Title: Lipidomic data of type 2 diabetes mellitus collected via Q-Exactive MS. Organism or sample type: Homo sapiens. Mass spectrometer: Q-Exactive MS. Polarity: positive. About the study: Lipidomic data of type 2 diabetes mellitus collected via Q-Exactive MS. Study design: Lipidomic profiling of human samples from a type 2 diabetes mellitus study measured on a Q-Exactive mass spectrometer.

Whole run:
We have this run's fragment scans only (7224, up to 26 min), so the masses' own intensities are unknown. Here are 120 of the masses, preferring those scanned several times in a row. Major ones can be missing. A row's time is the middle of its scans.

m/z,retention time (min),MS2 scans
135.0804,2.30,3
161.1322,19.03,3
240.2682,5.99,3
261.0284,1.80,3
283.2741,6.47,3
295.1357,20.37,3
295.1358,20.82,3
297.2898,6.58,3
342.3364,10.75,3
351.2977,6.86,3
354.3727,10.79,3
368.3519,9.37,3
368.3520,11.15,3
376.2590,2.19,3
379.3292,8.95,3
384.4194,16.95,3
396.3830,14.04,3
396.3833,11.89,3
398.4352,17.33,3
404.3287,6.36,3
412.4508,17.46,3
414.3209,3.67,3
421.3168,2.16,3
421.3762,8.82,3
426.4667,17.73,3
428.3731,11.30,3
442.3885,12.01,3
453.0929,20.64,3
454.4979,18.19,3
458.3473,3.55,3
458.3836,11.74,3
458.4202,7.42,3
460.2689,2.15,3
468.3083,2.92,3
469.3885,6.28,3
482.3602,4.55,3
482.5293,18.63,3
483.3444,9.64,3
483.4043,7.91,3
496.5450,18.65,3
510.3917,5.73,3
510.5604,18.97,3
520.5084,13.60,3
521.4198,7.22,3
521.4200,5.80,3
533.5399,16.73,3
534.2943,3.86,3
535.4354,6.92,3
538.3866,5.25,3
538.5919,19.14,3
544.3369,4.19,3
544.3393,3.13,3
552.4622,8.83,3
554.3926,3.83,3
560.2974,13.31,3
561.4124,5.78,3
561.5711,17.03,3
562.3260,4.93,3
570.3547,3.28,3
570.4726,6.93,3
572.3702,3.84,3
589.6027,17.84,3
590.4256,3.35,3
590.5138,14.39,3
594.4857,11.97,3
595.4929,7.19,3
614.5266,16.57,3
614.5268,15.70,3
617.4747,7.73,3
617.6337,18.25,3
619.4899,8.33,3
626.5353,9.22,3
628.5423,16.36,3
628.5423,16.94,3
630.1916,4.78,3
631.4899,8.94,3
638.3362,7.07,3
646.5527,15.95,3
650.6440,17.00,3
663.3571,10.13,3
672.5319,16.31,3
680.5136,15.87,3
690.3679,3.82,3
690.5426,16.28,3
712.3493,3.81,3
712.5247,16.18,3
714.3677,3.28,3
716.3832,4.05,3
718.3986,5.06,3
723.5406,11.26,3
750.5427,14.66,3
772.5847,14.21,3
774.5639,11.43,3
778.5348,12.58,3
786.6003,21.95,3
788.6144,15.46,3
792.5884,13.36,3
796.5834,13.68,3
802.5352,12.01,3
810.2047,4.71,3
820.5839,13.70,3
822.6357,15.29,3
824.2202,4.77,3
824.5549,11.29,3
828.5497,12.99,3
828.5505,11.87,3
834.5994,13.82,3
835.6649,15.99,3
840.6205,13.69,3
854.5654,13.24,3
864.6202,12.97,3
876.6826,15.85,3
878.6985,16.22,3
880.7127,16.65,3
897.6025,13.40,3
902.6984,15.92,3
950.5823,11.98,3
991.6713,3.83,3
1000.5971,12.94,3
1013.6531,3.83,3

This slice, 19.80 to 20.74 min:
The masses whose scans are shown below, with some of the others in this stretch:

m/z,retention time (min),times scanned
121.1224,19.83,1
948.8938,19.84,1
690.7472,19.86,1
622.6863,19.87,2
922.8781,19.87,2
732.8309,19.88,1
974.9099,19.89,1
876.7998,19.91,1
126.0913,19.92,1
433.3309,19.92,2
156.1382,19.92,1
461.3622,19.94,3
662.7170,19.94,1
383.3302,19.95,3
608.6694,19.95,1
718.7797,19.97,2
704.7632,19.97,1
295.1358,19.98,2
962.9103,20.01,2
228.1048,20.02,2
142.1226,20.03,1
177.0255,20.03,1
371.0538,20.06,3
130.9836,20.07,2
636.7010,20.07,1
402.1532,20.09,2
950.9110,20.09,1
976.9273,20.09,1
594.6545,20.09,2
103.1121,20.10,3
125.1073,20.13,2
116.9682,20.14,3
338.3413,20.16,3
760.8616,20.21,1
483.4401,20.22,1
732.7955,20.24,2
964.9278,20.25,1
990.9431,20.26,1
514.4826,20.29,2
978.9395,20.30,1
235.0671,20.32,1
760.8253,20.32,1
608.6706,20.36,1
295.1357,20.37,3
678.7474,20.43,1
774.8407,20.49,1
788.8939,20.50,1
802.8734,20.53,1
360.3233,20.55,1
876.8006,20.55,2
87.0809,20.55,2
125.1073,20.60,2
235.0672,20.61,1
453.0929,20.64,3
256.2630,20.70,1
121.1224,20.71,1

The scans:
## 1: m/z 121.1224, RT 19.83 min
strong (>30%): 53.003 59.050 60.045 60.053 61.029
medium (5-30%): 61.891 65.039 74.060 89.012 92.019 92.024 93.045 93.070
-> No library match. No confident formula.

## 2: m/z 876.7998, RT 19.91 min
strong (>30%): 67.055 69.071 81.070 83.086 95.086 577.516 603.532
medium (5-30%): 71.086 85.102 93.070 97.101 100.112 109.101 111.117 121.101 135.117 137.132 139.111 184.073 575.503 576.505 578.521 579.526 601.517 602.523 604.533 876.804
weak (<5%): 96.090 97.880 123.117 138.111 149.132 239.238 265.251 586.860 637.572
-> Composition C55H106NO6+; not identified further. (p = 1.00). Class: Glycerolipids.
Peaks:
  67.055 C5H7+
  69.071 C5H9+
  71.086 C5H11+
  81.070 C6H9+
  83.086 C6H11+
  85.102 C6H13+
  93.070 C7H9+
  95.086 C7H11+
  97.101 C7H13+
  109.101 C8H13+
  111.117 C8H15+
  121.101 C9H13+
  123.117 C9H15+
  135.117 C10H15+
  139.111 C9H15O+
  149.132 C11H17+
  239.238 C16H31O+
  876.804 C55H106NO6+ (precursor)

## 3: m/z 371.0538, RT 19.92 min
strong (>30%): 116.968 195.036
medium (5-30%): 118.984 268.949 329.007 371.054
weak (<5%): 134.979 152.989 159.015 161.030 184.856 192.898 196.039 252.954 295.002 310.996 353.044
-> Reads as metal adduct ion. (p = 0.78)

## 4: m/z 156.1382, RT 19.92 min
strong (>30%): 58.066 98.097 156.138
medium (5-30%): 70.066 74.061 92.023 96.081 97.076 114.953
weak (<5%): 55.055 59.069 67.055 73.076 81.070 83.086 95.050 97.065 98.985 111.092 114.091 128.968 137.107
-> [M+H]+ of C9H17NO; best candidate, uncertain: Triacetonamine, CC1(C)CC(=O)CC(C)(C)N1. (p = 0.65).
Peaks:
  58.066 C3H8N+ (C6H10O lost)
  70.066 C4H8N+ (C5H10O lost)
  74.061 C3H8NO+ (C6H10 lost)
  96.081 C6H10N+ (C3H8O lost)
  98.097 C6H12N+ (C3H6O lost)
  156.138 C9H18NO+ (precursor)
Candidates for C9H17NO [M+H]+, with the chance of each:
  65% Triacetonamine, CC1(C)CC(=O)CC(C)(C)N1
  35% other

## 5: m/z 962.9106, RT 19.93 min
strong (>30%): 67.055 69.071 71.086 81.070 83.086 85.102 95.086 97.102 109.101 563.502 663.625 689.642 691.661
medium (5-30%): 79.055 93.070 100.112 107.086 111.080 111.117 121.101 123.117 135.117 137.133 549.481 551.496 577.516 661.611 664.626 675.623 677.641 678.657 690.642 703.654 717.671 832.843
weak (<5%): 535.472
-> Composition C61H120NO6+; not identified further. (p = 0.98).
Peaks:
  67.055 C5H7+
  69.071 C5H9+
  71.086 C5H11+
  79.055 C6H7+
  81.070 C6H9+
  83.086 C6H11+
  85.102 C6H13+
  93.070 C7H9+
  95.086 C7H11+
  97.102 C7H13+
  107.086 C8H11+
  109.101 C8H13+
  111.080 C7H11O+
  111.117 C8H15+
  121.101 C9H13+
  123.117 C9H15+
  135.117 C10H15+
  137.133 C10H17+
  535.472 C34H63O4+
  691.661 C45H87O4+

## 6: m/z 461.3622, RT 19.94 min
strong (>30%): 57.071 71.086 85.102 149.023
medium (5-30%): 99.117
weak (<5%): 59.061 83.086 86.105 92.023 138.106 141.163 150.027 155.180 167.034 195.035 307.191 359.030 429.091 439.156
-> Tentatively CC(C)CCCCCCCCOC(=O)c1ccccc1C(=O)OCCCCCCCC(C)C or a related isomer (C29H48O4, [M+H]+). (p = 0.51).
Peaks:
  57.071 C4H9+
  71.086 C5H11+
  85.102 C6H13+
  99.117 C7H15+
  149.023 C8H5O3+
Candidates for C29H48O4 [M+H]+, with the chance of each:
  16% CC(C)CCCCCCCCOC(=O)c1ccccc1C(=O)OCCCCCCCC(C)C
  8% 1-O-decyl 2-O-undecyl benzene-1,2-dicarboxylate, CCCCCCCCCCCOC(=O)c1ccccc1C(=O)OCCCCCCCCCC
  5% CC(C)CCCCCCCCCCOC(=O)c1ccccc1C(=O)OCCCCCC(C)C
  4% 1-O-decyl 2-O-(9-methyldecyl) benzene-1,2-dicarboxylate, CCCCCCCCCCOC(=O)c1ccccc1C(=O)OCCCCCCCCC(C)C
  3% 2-O-(8-methylnonyl) 1-O-undecyl benzene-1,2-dicarboxylate, CCCCCCCCCCCOC(=O)c1ccccc1C(=O)OCCCCCCCC(C)C
  64% other

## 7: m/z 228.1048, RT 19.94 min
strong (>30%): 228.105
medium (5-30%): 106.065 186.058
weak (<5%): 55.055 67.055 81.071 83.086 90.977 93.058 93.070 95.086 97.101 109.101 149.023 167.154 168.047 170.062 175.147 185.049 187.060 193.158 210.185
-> Ion formula probably C11H18NO2S+. The call may need more than this one scan. (p = 0.79).
Peaks:
  81.071 C6H9+ (C5H9NO2S lost)
  83.086 C6H11+ (C5H7NO2S lost)
  95.086 C7H11+ (C4H7NO2S lost)
  106.065 C7H8N+ (C4H10O2S lost)
  109.101 C8H13+ (C3H5NO2S lost)
  168.047 C8H10NOS+ (C3H8O lost)
  186.058 C8H12NO2S+ (C3H6 lost)
  228.105 C11H18NO2S+ (precursor)

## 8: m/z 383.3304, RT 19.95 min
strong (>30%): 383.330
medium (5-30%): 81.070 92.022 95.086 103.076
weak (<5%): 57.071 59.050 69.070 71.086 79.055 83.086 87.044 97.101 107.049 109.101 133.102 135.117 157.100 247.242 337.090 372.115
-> Likely formula C27H42O ([M+H]+, ion C27H43O+). (p = 0.72).
Peaks:
  57.071 C4H9+
  59.050 C3H7O+
  69.070 C5H9+
  71.086 C5H11+
  79.055 C6H7+
  81.070 C6H9+
  83.086 C6H11+
  95.086 C7H11+
  97.101 C7H13+
  107.049 C7H7O+
  109.101 C8H13+
  133.102 C10H13+
  135.117 C10H15+
  247.242 C18H31+ (C9H12O lost)
  383.330 C27H43O+ (precursor)
Candidates for C27H42O [M+H]+, with the chance of each:
  38% 3,5-cholestadien-7-one, CC(C)CCCC(C)C1CCC2C3C(=O)C=C4C=CCCC4(C)C3CCC12C
  13% CC(C)CCCC(C)C1CCC2C3=CC=C4CC(=O)CCC4(C)C3CCC21C
  6% CC(C)CCCC(C)C1CCC2C3C(C=O)=C4C=CCCC4(C)C3CCC12C
  3% CC(C)CCCC(C)C1CCC2C3CC(=O)C4=CC=CCC4(C)C3CCC12C
  40% other

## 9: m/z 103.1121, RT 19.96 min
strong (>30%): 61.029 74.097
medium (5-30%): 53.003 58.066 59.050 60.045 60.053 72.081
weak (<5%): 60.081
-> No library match. No confident formula. Low-mass fragments fit 74.097 C4H12N+, 72.081 C4H10N+, 58.066 C3H8N+.

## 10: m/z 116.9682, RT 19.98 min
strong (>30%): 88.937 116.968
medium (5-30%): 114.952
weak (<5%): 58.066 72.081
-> Reads as inorganic or metal-containing ion. (p = 0.80)

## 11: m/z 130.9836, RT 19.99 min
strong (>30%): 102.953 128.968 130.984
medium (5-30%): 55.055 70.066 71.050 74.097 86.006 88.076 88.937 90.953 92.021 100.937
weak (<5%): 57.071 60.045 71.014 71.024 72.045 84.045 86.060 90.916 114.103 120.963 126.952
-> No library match. No confident formula. Neutral losses: C2H4 to 102.953, C3H6 to 88.937.

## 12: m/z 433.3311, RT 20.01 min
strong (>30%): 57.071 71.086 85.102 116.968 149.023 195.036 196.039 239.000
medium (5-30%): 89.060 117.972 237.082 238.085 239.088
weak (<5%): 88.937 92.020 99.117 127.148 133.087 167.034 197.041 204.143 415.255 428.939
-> Likely formula C27H44O4 ([M+H]+, ion C27H45O4+). (p = 0.93).
Peaks:
  57.071 C4H9+
  71.086 C5H11+
  85.102 C6H13+
  149.023 C8H5O3+
Candidates for C27H44O4 [M+H]+, with the chance of each:
  11% 2-O-decyl 1-O-nonyl benzene-1,2-dicarboxylate, CCCCCCCCCCOC(=O)c1ccccc1C(=O)OCCCCCCCCC
  5% CC(C)CCCCCCCOC(=O)c1ccccc1C(=O)OCCCCCCC(C)C
  4% 1-O-decyl 2-O-(7-methyloctyl) benzene-1,2-dicarboxylate, CCCCCCCCCCOC(=O)c1ccccc1C(=O)OCCCCCCC(C)C
  80% other

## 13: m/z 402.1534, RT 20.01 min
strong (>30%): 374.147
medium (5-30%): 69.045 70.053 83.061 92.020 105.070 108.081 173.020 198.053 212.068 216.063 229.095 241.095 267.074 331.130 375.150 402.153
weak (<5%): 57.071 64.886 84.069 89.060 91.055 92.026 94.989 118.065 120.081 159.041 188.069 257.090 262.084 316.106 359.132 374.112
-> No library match. No confident formula. Low-mass fragments fit 108.081 C7H10N+, 105.070 C8H9+, 83.061 C4H7N2+, 69.045 C3H5N2+.

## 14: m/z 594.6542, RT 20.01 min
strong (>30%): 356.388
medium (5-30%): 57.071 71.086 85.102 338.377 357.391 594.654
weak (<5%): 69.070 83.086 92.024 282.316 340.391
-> Ion formula probably C40H84NO+. This scan alone may not settle the call.

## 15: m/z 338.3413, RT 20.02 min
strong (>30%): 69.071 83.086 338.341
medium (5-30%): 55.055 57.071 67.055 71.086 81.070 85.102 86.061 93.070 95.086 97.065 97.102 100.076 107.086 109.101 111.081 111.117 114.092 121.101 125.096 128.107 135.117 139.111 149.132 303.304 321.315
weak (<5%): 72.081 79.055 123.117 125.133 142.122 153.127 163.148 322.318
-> Likely formula C22H43NO ([M+H]+, ion C22H44NO+). (p = 0.95).
Peaks:
  55.055 C4H7+
  57.071 C4H9+
  67.055 C5H7+
  69.071 C5H9+
  71.086 C5H11+
  72.081 C4H10N+
  79.055 C6H7+
  81.070 C6H9+
  83.086 C6H11+
  85.102 C6H13+
  86.061 C4H8NO+
  93.070 C7H9+
  95.086 C7H11+
  97.065 C6H9O+
  97.102 C7H13+
  100.076 C5H10NO+
  107.086 C8H11+
  109.101 C8H13+
  111.081 C7H11O+
  111.117 C8H15+
  114.092 C6H12NO+
  121.101 C9H13+
  123.117 C9H15+
  125.096 C8H13O+
  125.133 C9H17+
  128.107 C7H14NO+
  135.117 C10H15+
  139.111 C9H15O+ (C13H29N lost)
  142.122 C8H16NO+ (C14H28 lost)
  149.132 C11H17+
  153.127 C10H17O+ (C12H27N lost)
  163.148 C12H19+
  338.341 C22H44NO+ (precursor)

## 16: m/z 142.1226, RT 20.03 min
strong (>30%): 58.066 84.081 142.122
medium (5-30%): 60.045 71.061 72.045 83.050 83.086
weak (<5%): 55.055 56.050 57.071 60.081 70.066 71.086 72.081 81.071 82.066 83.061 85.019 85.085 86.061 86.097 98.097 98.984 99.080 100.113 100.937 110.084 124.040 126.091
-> Likely formula C8H15NO ([M+H]+, ion C8H16NO+). (p = 0.71).
Peaks:
  57.071 C4H9+ (C4H7NO lost)
  58.066 C3H8N+ (C5H8O lost)
  60.045 C2H6NO+ (C6H10 lost)
  72.045 C3H6NO+ (C5H10 lost)
  82.066 C5H8N+ (C3H8O lost)
  83.050 C5H7O+ (C3H9N lost)
  83.086 C6H11+ (C2H5NO lost)
  84.081 C5H10N+ (C3H6O lost)
  142.122 C8H16NO+ (precursor)

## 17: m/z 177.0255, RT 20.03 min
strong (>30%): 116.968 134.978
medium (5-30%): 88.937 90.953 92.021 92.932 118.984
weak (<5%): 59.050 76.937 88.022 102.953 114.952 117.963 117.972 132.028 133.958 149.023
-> Reads as inorganic or metal-containing ion. (p = 0.80)

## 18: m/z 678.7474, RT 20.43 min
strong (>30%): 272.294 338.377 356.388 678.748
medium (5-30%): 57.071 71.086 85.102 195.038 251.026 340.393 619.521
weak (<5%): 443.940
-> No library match. No confident formula. Low-mass fragments fit 85.102 C6H13+, 71.086 C5H11+.

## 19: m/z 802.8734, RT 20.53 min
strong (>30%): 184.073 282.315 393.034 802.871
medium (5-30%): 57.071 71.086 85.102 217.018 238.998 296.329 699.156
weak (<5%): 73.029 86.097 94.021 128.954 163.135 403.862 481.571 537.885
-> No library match. No confident formula. Low-mass fragments fit 86.097 C5H12N+, 85.102 C6H13+, 73.029 C3H5O2+, 71.086 C5H11+, 57.071 C4H9+.

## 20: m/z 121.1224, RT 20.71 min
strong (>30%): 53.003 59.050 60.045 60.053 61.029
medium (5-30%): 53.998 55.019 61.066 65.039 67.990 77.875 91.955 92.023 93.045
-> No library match. No confident formula.

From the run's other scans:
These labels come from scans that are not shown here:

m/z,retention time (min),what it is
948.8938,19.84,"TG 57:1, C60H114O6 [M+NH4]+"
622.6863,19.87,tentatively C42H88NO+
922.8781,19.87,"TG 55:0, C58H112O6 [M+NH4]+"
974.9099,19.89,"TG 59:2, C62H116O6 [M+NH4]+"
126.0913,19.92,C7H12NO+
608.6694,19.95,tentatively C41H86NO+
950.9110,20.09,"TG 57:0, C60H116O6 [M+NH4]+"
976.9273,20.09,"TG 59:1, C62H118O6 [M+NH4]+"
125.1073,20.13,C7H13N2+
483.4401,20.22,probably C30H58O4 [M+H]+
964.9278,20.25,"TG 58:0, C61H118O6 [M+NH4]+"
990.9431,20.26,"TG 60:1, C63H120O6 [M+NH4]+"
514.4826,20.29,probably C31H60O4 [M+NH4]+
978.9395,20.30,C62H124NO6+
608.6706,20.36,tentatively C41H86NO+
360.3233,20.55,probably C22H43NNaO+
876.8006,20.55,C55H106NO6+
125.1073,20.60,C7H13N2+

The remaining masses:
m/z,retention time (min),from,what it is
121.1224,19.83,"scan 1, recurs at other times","unknown (perhaps background, or a peak's tail)"
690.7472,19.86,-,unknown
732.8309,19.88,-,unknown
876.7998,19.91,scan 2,C55H106NO6+
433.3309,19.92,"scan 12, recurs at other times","probably C27H44O4 [M+H]+ (perhaps background, or a peak's tail)"
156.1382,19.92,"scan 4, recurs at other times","tentatively Triacetonamine, C9H17NO [M+H]+, usually a lab contaminant (perhaps background, or a peak's tail)"
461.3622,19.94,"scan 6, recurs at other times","tentatively CC(C)CCCCCCCCOC(=O)c1ccccc1C(=O)OCCCCCCCC(C)C or an isomer, C29H48O4 [M+H]+, usually a lab contaminant (perhaps background, or a peak's tail)"
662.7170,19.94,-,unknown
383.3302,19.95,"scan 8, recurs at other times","probably C27H42O [M+H]+ (perhaps background, or a peak's tail)"
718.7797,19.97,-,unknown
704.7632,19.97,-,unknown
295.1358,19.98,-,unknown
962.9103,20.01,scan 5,C61H120NO6+
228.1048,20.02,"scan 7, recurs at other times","tentatively C11H18NO2S+ (perhaps background, or a peak's tail)"
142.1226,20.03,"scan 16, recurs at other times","probably C8H15NO [M+H]+ (perhaps background, or a peak's tail)"
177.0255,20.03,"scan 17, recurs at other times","probably an inorganic or metal-containing ion (perhaps background, or a peak's tail)"
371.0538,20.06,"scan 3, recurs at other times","probably a metal adduct ion (perhaps background, or a peak's tail)"
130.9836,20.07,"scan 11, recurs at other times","unknown (perhaps background, or a peak's tail)"
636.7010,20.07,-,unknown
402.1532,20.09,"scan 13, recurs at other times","unknown (perhaps background, or a peak's tail)"
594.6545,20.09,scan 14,tentatively C40H84NO+
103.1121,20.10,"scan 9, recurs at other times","unknown (perhaps background, or a peak's tail)"
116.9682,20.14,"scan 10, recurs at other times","probably an inorganic or metal-containing ion (perhaps background, or a peak's tail)"
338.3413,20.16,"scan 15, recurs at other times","probably C22H43NO [M+H]+ (perhaps background, or a peak's tail)"
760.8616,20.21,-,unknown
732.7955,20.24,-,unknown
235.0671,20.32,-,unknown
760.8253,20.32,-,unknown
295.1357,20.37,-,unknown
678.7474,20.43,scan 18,unknown
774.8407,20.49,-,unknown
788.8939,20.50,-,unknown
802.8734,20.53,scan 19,unknown
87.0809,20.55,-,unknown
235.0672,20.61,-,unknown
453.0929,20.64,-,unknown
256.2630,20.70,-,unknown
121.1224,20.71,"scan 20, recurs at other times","unknown (perhaps background, or a peak's tail)"